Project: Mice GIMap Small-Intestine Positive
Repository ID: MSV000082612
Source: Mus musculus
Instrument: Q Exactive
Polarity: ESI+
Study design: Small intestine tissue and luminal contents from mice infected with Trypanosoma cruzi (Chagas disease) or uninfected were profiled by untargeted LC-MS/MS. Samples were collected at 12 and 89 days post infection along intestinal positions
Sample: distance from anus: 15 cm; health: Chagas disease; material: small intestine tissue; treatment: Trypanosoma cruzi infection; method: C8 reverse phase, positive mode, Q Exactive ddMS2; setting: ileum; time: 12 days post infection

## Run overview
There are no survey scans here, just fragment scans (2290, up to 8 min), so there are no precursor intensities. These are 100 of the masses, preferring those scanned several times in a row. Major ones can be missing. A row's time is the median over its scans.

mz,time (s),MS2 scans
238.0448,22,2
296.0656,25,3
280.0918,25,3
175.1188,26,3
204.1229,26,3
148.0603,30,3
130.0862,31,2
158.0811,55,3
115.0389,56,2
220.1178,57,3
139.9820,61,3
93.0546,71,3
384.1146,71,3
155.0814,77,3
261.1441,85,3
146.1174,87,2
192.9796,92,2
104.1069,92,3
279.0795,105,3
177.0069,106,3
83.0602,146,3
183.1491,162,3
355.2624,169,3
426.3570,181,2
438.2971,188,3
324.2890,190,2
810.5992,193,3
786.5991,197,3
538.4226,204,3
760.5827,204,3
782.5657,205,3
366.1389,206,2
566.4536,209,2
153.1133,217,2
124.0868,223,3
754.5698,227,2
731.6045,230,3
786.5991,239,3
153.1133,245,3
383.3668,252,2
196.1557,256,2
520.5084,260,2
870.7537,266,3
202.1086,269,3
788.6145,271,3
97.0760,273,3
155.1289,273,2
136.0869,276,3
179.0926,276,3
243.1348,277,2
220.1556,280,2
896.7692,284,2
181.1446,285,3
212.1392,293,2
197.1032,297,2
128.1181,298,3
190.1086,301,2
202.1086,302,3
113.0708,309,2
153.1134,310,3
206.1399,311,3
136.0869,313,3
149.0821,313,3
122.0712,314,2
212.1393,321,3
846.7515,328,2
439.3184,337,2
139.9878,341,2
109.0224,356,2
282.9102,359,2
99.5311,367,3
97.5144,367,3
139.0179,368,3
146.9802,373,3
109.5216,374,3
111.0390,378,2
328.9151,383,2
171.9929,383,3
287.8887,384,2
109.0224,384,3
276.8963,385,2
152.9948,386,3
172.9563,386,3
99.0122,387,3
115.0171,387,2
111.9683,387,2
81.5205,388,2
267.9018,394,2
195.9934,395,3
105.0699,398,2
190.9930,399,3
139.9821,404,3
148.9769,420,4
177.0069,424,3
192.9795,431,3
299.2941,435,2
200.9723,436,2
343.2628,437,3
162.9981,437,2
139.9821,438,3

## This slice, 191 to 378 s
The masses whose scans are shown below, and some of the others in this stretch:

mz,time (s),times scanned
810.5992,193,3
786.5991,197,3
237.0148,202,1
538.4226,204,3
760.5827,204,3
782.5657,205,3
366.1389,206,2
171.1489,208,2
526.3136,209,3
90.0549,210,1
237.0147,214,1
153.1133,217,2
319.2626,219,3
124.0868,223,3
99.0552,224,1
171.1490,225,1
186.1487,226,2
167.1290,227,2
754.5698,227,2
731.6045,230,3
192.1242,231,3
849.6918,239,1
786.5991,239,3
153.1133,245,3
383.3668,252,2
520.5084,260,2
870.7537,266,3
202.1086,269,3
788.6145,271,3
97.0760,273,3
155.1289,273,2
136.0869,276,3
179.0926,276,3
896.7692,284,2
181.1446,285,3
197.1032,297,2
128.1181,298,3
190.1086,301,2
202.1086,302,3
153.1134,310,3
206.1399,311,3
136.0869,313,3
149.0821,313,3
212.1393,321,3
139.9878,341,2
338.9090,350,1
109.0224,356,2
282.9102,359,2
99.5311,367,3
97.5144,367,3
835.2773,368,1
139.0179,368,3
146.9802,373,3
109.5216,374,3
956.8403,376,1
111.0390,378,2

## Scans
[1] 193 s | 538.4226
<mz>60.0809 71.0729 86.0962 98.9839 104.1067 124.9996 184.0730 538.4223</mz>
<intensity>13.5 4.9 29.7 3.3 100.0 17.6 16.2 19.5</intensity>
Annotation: Likely formula C28H60NO6P ([M+H]+, ion C28H61NO6P+). Estimated probability 0.88. Likely class: Glycerophospholipids.
Peak formulas, by exact mass:
- 60.0809 C3H10N+
- 86.0962 C5H12N+
- 104.1067 C5H14NO+
- 124.9996 C2H6O4P+
- 184.0730 C5H15NO4P+
- 538.4223 precursor

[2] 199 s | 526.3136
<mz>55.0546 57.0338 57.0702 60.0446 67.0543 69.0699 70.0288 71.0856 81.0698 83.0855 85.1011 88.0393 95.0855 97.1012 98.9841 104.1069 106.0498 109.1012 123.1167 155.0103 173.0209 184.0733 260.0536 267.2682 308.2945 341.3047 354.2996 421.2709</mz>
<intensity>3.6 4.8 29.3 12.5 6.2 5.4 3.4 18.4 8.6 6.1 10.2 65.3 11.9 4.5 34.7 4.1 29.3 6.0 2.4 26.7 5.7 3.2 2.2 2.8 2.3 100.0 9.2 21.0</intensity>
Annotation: Tentatively the lipid LPS 18:0 (C24H48NO9P, [M+H]+). Estimated probability 0.70.
Peak formulas, by exact mass:
- 57.0338 C3H5O+
- 57.0702 C4H9+
- 60.0446 C2H6NO+
- 67.0543 C5H7+
- 69.0699 C5H9+
- 71.0856 C5H11+
- 81.0698 C6H9+
- 83.0855 C6H11+
- 85.1011 C6H13+
- 88.0393 C3H6NO2+
- 95.0855 C7H11+
- 97.1012 C7H13+
- 98.9841 H4O4P+
- 104.1069 C5H14NO+
- 106.0498 C3H8NO3+
- 109.1012 C8H13+
- 155.0103 C3H8O5P+
- 173.0209 C3H10O6P+
- 341.3047 C21H41O3+
- 354.2996 C21H40NO3+
- 421.2709 C21H42O6P+

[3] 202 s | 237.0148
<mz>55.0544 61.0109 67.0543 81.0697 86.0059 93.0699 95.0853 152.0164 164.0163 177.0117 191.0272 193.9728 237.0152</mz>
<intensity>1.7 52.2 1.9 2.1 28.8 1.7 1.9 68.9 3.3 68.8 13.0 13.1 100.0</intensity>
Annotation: [M+H]+ of C10H8N2OS2; best candidate, uncertain: 2-(4,5-dihydro-1,3-thiazol-2-yl)-1,3-benzothiazol-6-ol, Oc1ccc2nc(C3=NCCS3)sc2c1. Estimated probability 0.52. Likely class: Benzothiazoles.
Possible structures for C10H8N2OS2 [M+H]+ (probability):
- 2-(4,5-dihydro-1,3-thiazol-2-yl)-1,3-benzothiazol-6-ol, Oc1ccc2nc(C3=NCCS3)sc2c1 52%
- 2-(4,5-dihydro-1,3-thiazol-2-yl)-1,2-benzothiazol-3-one, O=c1c2ccccc2sn1C1=NCCS1 4%
- 2-(4,5-dihydro-1,3-thiazol-2-yl)-1,3-benzothiazol-4-ol, Oc1cccc2sc(C3=NCCS3)nc12 4%
- other 40%
Peak formulas, by exact mass:
- 61.0109 C2H5S+
- 86.0059 C3H4NS+
- 152.0164 C7H6NOS+ loss of C3H3NS
- 164.0163 C8H6NOS+ loss of C2H3NS
- 177.0117 C8H5N2OS+ loss of C2H4S
- 191.0272 C9H7N2OS+ loss of CH2S
- 237.0152 precursor

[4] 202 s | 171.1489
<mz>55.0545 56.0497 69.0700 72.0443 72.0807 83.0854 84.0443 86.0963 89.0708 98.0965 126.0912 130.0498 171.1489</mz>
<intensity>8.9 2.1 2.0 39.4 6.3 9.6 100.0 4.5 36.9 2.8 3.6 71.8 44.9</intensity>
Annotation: Ion formula probably C9H19N2O+. Estimated probability 0.57.
Peak formulas, by exact mass:
- 55.0545 C4H7+
- 72.0443 C3H6NO+ loss of C6H13N
- 72.0807 C4H10N+ loss of C5H9NO
- 83.0854 C6H11+ loss of C3H8N2O
- 84.0443 C4H6NO+ loss of C5H13N
- 86.0963 C5H12N+ loss of C4H7NO
- 89.0708 C3H9N2O+ loss of C6H10
- 171.1489 precursor

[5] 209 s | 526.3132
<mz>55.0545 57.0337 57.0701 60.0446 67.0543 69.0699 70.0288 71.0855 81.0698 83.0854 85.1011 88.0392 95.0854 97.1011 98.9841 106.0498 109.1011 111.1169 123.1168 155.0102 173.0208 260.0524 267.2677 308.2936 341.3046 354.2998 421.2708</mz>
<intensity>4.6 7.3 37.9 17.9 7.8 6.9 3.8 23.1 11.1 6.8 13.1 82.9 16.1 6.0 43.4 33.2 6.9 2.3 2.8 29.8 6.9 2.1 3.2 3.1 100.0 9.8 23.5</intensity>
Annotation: Tentatively the lipid LPS 18:0 (C24H48NO9P, [M+H]+). Estimated probability 0.70.
Peak formulas, by exact mass:
- 55.0545 C4H7+
- 57.0337 C3H5O+
- 57.0701 C4H9+
- 60.0446 C2H6NO+
- 67.0543 C5H7+
- 69.0699 C5H9+
- 71.0855 C5H11+
- 81.0698 C6H9+
- 83.0854 C6H11+
- 85.1011 C6H13+
- 88.0392 C3H6NO2+
- 95.0854 C7H11+
- 97.1011 C7H13+
- 98.9841 H4O4P+
- 106.0498 C3H8NO3+
- 109.1011 C8H13+
- 155.0102 C3H8O5P+
- 173.0208 C3H10O6P+
- 341.3046 C21H41O3+
- 354.2998 C21H40NO3+
- 421.2708 C21H42O6P+

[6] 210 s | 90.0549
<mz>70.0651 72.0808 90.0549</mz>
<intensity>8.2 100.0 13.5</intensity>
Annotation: Ion formula C3H8NO2+; adduct and structure open. Some main peaks are unassigned, so the spectrum may be mixed.

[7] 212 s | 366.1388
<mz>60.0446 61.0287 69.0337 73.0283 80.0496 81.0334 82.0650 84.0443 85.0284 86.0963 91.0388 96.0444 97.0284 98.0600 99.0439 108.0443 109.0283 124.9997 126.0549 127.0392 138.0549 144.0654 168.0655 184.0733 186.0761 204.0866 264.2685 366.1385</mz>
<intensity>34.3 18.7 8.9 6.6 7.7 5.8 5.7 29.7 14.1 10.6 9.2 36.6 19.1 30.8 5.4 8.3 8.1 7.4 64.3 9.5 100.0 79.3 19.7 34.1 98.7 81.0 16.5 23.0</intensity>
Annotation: Losses from the precursor: C6H10O5 to 204.0866, C6H12O6 to 186.0761. Low-mass fragments fit 168.0655 C8H10NO3+, 144.0654 C6H10NO3+, 138.0549 C7H8NO2+, 127.0392 C6H7O3+, 126.0549 C6H8NO2+, 109.0283 C6H5O2+, 108.0443 C6H6NO+, 99.0439 C5H7O2+, 98.0600 C5H8NO+, 97.0284 C5H5O2+, 96.0444 C5H6NO+, 91.0388 C3H7O3+, 86.0963 C5H12N+, 85.0284 C4H5O2+, 84.0443 C4H6NO+, 82.0650 C5H8N+, 81.0334 C5H5O+, 80.0496 C5H6N+, 73.0283 C3H5O2+, 69.0337 C4H5O+, 61.0287 C2H5O2+, 60.0446 C2H6NO+. Possible markers: 84.0443 (glutamate or glutamine fragment).

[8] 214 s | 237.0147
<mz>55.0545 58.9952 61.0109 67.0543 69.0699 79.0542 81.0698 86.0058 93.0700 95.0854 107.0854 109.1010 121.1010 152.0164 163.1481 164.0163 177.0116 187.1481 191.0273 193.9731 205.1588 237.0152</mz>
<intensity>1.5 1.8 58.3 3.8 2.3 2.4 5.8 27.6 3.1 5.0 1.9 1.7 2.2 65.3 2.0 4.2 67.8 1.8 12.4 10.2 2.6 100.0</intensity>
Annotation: [M+H]+ of C10H8N2OS2; best candidate, uncertain: 2-(4,5-dihydro-1,3-thiazol-2-yl)-1,3-benzothiazol-6-ol, Oc1ccc2nc(C3=NCCS3)sc2c1. Estimated probability 0.52. Likely class: Benzothiazoles.
Possible structures for C10H8N2OS2 [M+H]+ (probability):
- 2-(4,5-dihydro-1,3-thiazol-2-yl)-1,3-benzothiazol-6-ol, Oc1ccc2nc(C3=NCCS3)sc2c1 52%
- 2-(4,5-dihydro-1,3-thiazol-2-yl)-1,2-benzothiazol-3-one, O=c1c2ccccc2sn1C1=NCCS1 4%
- 2-(4,5-dihydro-1,3-thiazol-2-yl)-1,3-benzothiazol-4-ol, Oc1cccc2sc(C3=NCCS3)nc12 4%
- other 40%
Peak formulas, by exact mass:
- 61.0109 C2H5S+
- 86.0058 C3H4NS+
- 152.0164 C7H6NOS+ loss of C3H3NS
- 164.0163 C8H6NOS+ loss of C2H3NS
- 177.0116 C8H5N2OS+ loss of C2H4S
- 191.0273 C9H7N2OS+ loss of CH2S
- 237.0152 precursor

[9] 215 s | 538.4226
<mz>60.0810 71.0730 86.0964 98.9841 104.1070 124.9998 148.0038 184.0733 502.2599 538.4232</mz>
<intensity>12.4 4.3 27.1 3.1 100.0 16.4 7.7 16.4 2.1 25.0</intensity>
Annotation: Likely formula C28H60NO6P ([M+H]+, ion C28H61NO6P+). Estimated probability 0.88.
Peak formulas, by exact mass:
- 60.0810 C3H10N+
- 86.0964 C5H12N+
- 104.1070 C5H14NO+
- 124.9998 C2H6O4P+
- 184.0733 C5H15NO4P+
- 538.4232 precursor

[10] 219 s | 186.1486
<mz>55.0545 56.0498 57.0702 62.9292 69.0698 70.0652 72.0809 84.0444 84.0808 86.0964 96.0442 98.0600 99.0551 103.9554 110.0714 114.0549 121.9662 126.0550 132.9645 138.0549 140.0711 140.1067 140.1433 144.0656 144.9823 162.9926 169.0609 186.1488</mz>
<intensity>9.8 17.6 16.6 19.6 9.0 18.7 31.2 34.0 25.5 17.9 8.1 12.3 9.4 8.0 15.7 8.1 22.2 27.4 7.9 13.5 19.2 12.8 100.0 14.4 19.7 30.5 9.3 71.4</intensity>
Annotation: Likely formula C10H19NO2 ([M+H]+, ion C10H20NO2+). Estimated probability 0.79.
Possible structures for C10H19NO2 [M+H]+ (probability):
- 3-methyl-2-(pent-4-enylamino)butanoic acid, C=CCCCNC(C(=O)O)C(C)C 6%
- 2-(cyclopentylamino)-3-methylbutanoic acid, CC(C)C(NC1CCCC1)C(=O)O 5%
- 3-methyl-2-(3-methylbut-2-enylamino)butanoic acid, CC(C)=CCNC(C(=O)O)C(C)C 4%
- other 85%
Peak formulas, by exact mass:
- 55.0545 C4H7+
- 56.0498 C3H6N+
- 57.0702 C4H9+
- 69.0698 C5H9+
- 70.0652 C4H8N+
- 72.0809 C4H10N+
- 84.0444 C4H6NO+
- 84.0808 C5H10N+
- 86.0964 C5H12N+
- 96.0442 C5H6NO+
- 98.0600 C5H8NO+ loss of C5H12O
- 114.0549 C5H8NO2+ loss of C5H12
- 140.1067 C8H14NO+ loss of C2H6O
- 140.1433 C9H18N+ loss of CH2O2
- 186.1488 precursor

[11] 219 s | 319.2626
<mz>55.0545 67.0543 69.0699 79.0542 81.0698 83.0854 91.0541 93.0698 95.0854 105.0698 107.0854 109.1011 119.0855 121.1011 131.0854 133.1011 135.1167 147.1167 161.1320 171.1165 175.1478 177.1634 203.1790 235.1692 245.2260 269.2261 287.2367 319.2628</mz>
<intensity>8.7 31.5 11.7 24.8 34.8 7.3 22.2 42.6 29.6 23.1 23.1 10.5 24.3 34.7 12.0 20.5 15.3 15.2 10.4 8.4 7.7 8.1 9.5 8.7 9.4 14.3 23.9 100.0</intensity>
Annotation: Tentatively the lipid FA 20:3;O methyl ester (C21H36O3, [M+H-H2O]+). Estimated probability 0.74.
Peak formulas, by exact mass:
- 55.0545 C4H7+
- 67.0543 C5H7+
- 69.0699 C5H9+
- 79.0542 C6H7+
- 81.0698 C6H9+
- 83.0854 C6H11+
- 91.0541 C7H7+
- 93.0698 C7H9+
- 95.0854 C7H11+
- 105.0698 C8H9+
- 107.0854 C8H11+
- 109.1011 C8H13+
- 119.0855 C9H11+
- 121.1011 C9H13+
- 131.0854 C10H11+
- 133.1011 C10H13+
- 135.1167 C10H15+
- 147.1167 C11H15+
- 161.1320 C12H17+
- 171.1165 C13H15+
- 175.1478 C13H19+
- 177.1634 C13H21+
- 203.1790 C15H23+
- 235.1692 C15H23O2+ loss of C6H12
- 245.2260 C18H29+ loss of C3H6O2
- 269.2261 C20H29+
- 287.2367 C20H31O+ loss of CH4O
- 319.2628 precursor

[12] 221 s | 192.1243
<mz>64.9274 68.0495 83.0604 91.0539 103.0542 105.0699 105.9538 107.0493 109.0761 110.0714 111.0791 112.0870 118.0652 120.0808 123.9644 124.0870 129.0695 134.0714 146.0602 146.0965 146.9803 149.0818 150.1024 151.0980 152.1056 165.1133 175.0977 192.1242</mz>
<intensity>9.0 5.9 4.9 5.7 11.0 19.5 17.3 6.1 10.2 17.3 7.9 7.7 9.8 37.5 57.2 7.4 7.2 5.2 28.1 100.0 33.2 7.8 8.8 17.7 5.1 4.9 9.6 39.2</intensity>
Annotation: Ion formula probably C9H14N5+. Some main peaks are unassigned, so the spectrum may be mixed.

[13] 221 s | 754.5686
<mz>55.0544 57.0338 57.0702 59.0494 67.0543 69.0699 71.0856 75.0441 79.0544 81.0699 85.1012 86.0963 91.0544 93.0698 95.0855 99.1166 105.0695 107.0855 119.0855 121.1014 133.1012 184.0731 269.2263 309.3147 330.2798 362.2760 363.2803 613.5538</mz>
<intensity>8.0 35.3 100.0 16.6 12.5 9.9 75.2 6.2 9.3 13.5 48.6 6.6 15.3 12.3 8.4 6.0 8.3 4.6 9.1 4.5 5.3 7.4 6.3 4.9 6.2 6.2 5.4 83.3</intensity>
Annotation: Low-mass fragments fit 133.1012 C10H13+, 119.0855 C9H11+, 105.0695 C8H9+, 99.1166 C7H15+, 95.0855 C7H11+, 93.0698 C7H9+, 91.0544 C7H7+, 86.0963 C5H12N+, 85.1012 C6H13+, 81.0699 C6H9+, 79.0544 C6H7+, 75.0441 C3H7O2+, 71.0856 C5H11+, 69.0699 C5H9+, 67.0543 C5H7+, 59.0494 C3H7O+, 57.0702 C4H9+, 57.0338 C3H5O+, 55.0544 C4H7+. Possible markers: 91.0544 (benzyl or tropylium).

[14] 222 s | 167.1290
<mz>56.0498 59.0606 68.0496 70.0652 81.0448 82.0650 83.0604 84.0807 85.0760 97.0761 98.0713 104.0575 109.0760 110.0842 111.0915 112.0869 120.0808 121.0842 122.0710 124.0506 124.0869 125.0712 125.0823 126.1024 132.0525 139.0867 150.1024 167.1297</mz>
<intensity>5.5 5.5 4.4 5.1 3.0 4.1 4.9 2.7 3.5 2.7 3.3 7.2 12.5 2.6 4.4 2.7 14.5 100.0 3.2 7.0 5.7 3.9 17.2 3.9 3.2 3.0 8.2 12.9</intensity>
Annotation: Ion formula probably C8H15N4+. Some main peaks are unassigned, so the spectrum may be mixed.

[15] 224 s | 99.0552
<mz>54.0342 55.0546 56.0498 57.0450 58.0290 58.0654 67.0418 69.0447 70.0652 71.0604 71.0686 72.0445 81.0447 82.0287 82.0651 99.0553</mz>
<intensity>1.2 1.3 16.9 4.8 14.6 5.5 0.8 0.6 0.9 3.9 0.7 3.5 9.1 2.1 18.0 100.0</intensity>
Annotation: Ion formula C4H7N2O+; adduct and structure open. Estimated probability 1.00.
Peak formulas, by exact mass:
- 54.0342 C3H4N+ loss of CH3NO
- 56.0498 C3H6N+ loss of HNCO
- 57.0450 C2H5N2+ loss of C2H2O
- 58.0290 C2H4NO+ loss of C2H3N
- 71.0604 C3H7N2+ loss of CO
- 72.0445 C3H6NO+ loss of HCN
- 81.0447 C4H5N2+ loss of H2O
- 82.0287 C4H4NO+ loss of NH3
- 99.0553 precursor

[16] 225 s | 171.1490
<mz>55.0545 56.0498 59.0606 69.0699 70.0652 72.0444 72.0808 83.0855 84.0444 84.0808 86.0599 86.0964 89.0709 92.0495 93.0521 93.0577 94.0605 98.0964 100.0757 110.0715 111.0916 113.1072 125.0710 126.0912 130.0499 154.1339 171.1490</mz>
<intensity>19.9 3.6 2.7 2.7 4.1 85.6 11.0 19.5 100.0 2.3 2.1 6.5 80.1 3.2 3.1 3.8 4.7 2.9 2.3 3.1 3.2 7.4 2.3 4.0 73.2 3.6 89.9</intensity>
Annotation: Ion formula probably C9H19N2O+. Estimated probability 0.57.
Peak formulas, by exact mass:
- 55.0545 C4H7+
- 70.0652 C4H8N+
- 72.0444 C3H6NO+ loss of C6H13N
- 72.0808 C4H10N+ loss of C5H9NO
- 83.0855 C6H11+ loss of C3H8N2O
- 84.0444 C4H6NO+ loss of C5H13N
- 86.0964 C5H12N+ loss of C4H7NO
- 89.0709 C3H9N2O+ loss of C6H10
- 113.1072 C6H13N2+ loss of C3H6O
- 126.0912 C7H12NO+ loss of C2H7N
- 171.1490 precursor

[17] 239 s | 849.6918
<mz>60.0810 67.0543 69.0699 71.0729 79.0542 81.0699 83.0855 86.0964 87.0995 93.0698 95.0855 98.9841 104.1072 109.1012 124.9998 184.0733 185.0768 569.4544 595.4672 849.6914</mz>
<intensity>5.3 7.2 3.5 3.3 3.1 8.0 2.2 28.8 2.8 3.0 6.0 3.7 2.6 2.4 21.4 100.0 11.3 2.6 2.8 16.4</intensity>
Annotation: Low-mass fragments fit 95.0855 C7H11+, 86.0964 C5H12N+, 81.0699 C6H9+, 67.0543 C5H7+, 60.0810 C3H10N+.

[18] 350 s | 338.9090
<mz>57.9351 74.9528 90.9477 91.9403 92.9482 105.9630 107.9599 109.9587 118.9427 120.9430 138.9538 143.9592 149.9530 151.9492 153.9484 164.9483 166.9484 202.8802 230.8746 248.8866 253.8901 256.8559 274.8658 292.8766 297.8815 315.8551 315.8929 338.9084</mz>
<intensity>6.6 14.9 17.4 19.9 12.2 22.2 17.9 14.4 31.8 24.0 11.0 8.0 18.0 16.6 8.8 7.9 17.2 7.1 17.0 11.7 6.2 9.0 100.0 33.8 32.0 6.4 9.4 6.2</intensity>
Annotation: Likely inorganic or metal-containing ion. Estimated probability 0.80.

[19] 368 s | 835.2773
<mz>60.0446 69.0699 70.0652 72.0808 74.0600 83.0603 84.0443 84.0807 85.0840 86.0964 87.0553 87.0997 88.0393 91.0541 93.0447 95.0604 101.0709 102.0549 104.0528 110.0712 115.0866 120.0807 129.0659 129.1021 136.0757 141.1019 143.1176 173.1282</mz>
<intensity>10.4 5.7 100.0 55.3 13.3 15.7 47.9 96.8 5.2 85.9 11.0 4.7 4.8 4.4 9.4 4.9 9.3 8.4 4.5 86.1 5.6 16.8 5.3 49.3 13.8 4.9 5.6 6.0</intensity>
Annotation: Low-mass fragments fit 173.1282 C8H17N2O2+, 143.1176 C7H15N2O+, 136.0757 C8H10NO+, 129.1021 C6H13N2O+, 129.0659 C5H9N2O2+, 120.0807 C8H10N+, 115.0866 C5H11N2O+, 110.0712 C5H8N3+, 102.0549 C4H8NO2+, 101.0709 C4H9N2O+, 93.0447 C5H5N2+, 87.0553 C3H7N2O+, 86.0964 C5H12N+, 84.0807 C5H10N+, 84.0443 C4H6NO+, 83.0603 C4H7N2+, 74.0600 C3H8NO+, 72.0808 C4H10N+, 70.0652 C4H8N+, 69.0699 C5H9+, 60.0446 C2H6NO+. Possible markers: 120.0807 (phenylalanine immonium), 110.0712 (histidine immonium), 86.0964 (leucine or isoleucine immonium).

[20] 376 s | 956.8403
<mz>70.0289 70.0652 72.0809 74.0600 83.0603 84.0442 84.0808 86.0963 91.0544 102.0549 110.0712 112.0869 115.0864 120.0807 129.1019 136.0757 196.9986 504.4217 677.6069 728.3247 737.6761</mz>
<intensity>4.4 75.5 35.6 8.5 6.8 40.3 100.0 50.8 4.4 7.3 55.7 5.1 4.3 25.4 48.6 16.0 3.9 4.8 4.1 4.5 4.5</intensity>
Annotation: Low-mass fragments fit 136.0757 C8H10NO+, 129.1019 C6H13N2O+, 120.0807 C8H10N+, 112.0869 C5H10N3+, 110.0712 C5H8N3+, 102.0549 C4H8NO2+, 86.0963 C5H12N+, 84.0808 C5H10N+, 84.0442 C4H6NO+, 83.0603 C4H7N2+, 74.0600 C3H8NO+, 72.0809 C4H10N+, 70.0652 C4H8N+. Possible markers: 136.0757 (tyrosine immonium), 120.0807 (phenylalanine immonium), 110.0712 (histidine immonium).

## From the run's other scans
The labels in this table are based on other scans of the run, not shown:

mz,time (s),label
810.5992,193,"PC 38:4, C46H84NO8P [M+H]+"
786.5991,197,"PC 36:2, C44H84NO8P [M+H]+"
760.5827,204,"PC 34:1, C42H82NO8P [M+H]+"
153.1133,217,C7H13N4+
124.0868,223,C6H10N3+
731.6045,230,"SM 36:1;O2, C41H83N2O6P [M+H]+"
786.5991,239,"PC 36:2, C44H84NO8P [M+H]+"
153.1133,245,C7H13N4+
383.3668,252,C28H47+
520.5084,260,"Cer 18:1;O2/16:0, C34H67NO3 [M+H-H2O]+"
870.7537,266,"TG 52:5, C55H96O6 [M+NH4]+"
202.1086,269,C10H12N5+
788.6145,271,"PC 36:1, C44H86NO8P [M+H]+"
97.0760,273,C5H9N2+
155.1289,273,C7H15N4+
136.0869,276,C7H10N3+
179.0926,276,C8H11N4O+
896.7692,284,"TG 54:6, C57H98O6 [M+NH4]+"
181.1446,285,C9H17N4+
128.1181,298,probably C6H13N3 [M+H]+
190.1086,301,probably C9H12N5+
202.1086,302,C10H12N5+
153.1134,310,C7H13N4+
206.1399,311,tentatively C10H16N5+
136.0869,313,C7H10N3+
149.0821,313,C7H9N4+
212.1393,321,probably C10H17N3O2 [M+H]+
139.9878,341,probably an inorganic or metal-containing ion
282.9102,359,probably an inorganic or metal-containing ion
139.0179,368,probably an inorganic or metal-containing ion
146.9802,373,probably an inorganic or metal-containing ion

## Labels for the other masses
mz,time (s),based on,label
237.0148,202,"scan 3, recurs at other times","tentatively 2-(4,5-dihydro-1,3-thiazol-2-yl)-1,3-benzothiazol-6-ol, C10H8N2OS2 [M+H]+ (perhaps background, or a peak's tail)"
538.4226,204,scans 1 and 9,probably C28H60NO6P [M+H]+
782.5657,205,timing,probably [M+Na]+ of the molecule that gives 760.5827 (PC 34:1)
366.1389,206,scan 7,no label
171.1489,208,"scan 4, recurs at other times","tentatively C9H19N2O+ (perhaps background, or a peak's tail)"
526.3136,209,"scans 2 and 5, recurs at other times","tentatively LPS 18:0, C24H48NO9P [M+H]+ (perhaps background, or a peak's tail)"
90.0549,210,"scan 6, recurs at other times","probably C3H8NO2+ (the spectrum may be mixed) (perhaps background, or a peak's tail)"
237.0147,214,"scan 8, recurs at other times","tentatively 2-(4,5-dihydro-1,3-thiazol-2-yl)-1,3-benzothiazol-6-ol, C10H8N2OS2 [M+H]+ (perhaps background, or a peak's tail)"
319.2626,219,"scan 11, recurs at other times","tentatively FA 20:3;O methyl ester, C21H36O3 [M+H-H2O]+ (perhaps background, or a peak's tail)"
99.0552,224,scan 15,C4H7N2O+
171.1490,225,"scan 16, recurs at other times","tentatively C9H19N2O+ (perhaps background, or a peak's tail)"
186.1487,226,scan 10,probably C10H19NO2 [M+H]+
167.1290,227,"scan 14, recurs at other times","tentatively C8H15N4+ (the spectrum may be mixed) (perhaps background, or a peak's tail)"
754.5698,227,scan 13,no label
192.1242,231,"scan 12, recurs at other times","tentatively C9H14N5+ (the spectrum may be mixed) (perhaps background, or a peak's tail)"
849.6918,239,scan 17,no label
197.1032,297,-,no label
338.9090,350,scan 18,probably an inorganic or metal-containing ion
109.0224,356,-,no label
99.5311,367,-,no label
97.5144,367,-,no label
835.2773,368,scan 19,no label
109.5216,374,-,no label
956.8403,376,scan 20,no label
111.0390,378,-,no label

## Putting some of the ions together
- At 204 s, 2 masses probably come from one molecule, PC 34:1 (C42H82NO8P): 760.5827 [M+H]+ and 782.5657 [M+Na]+.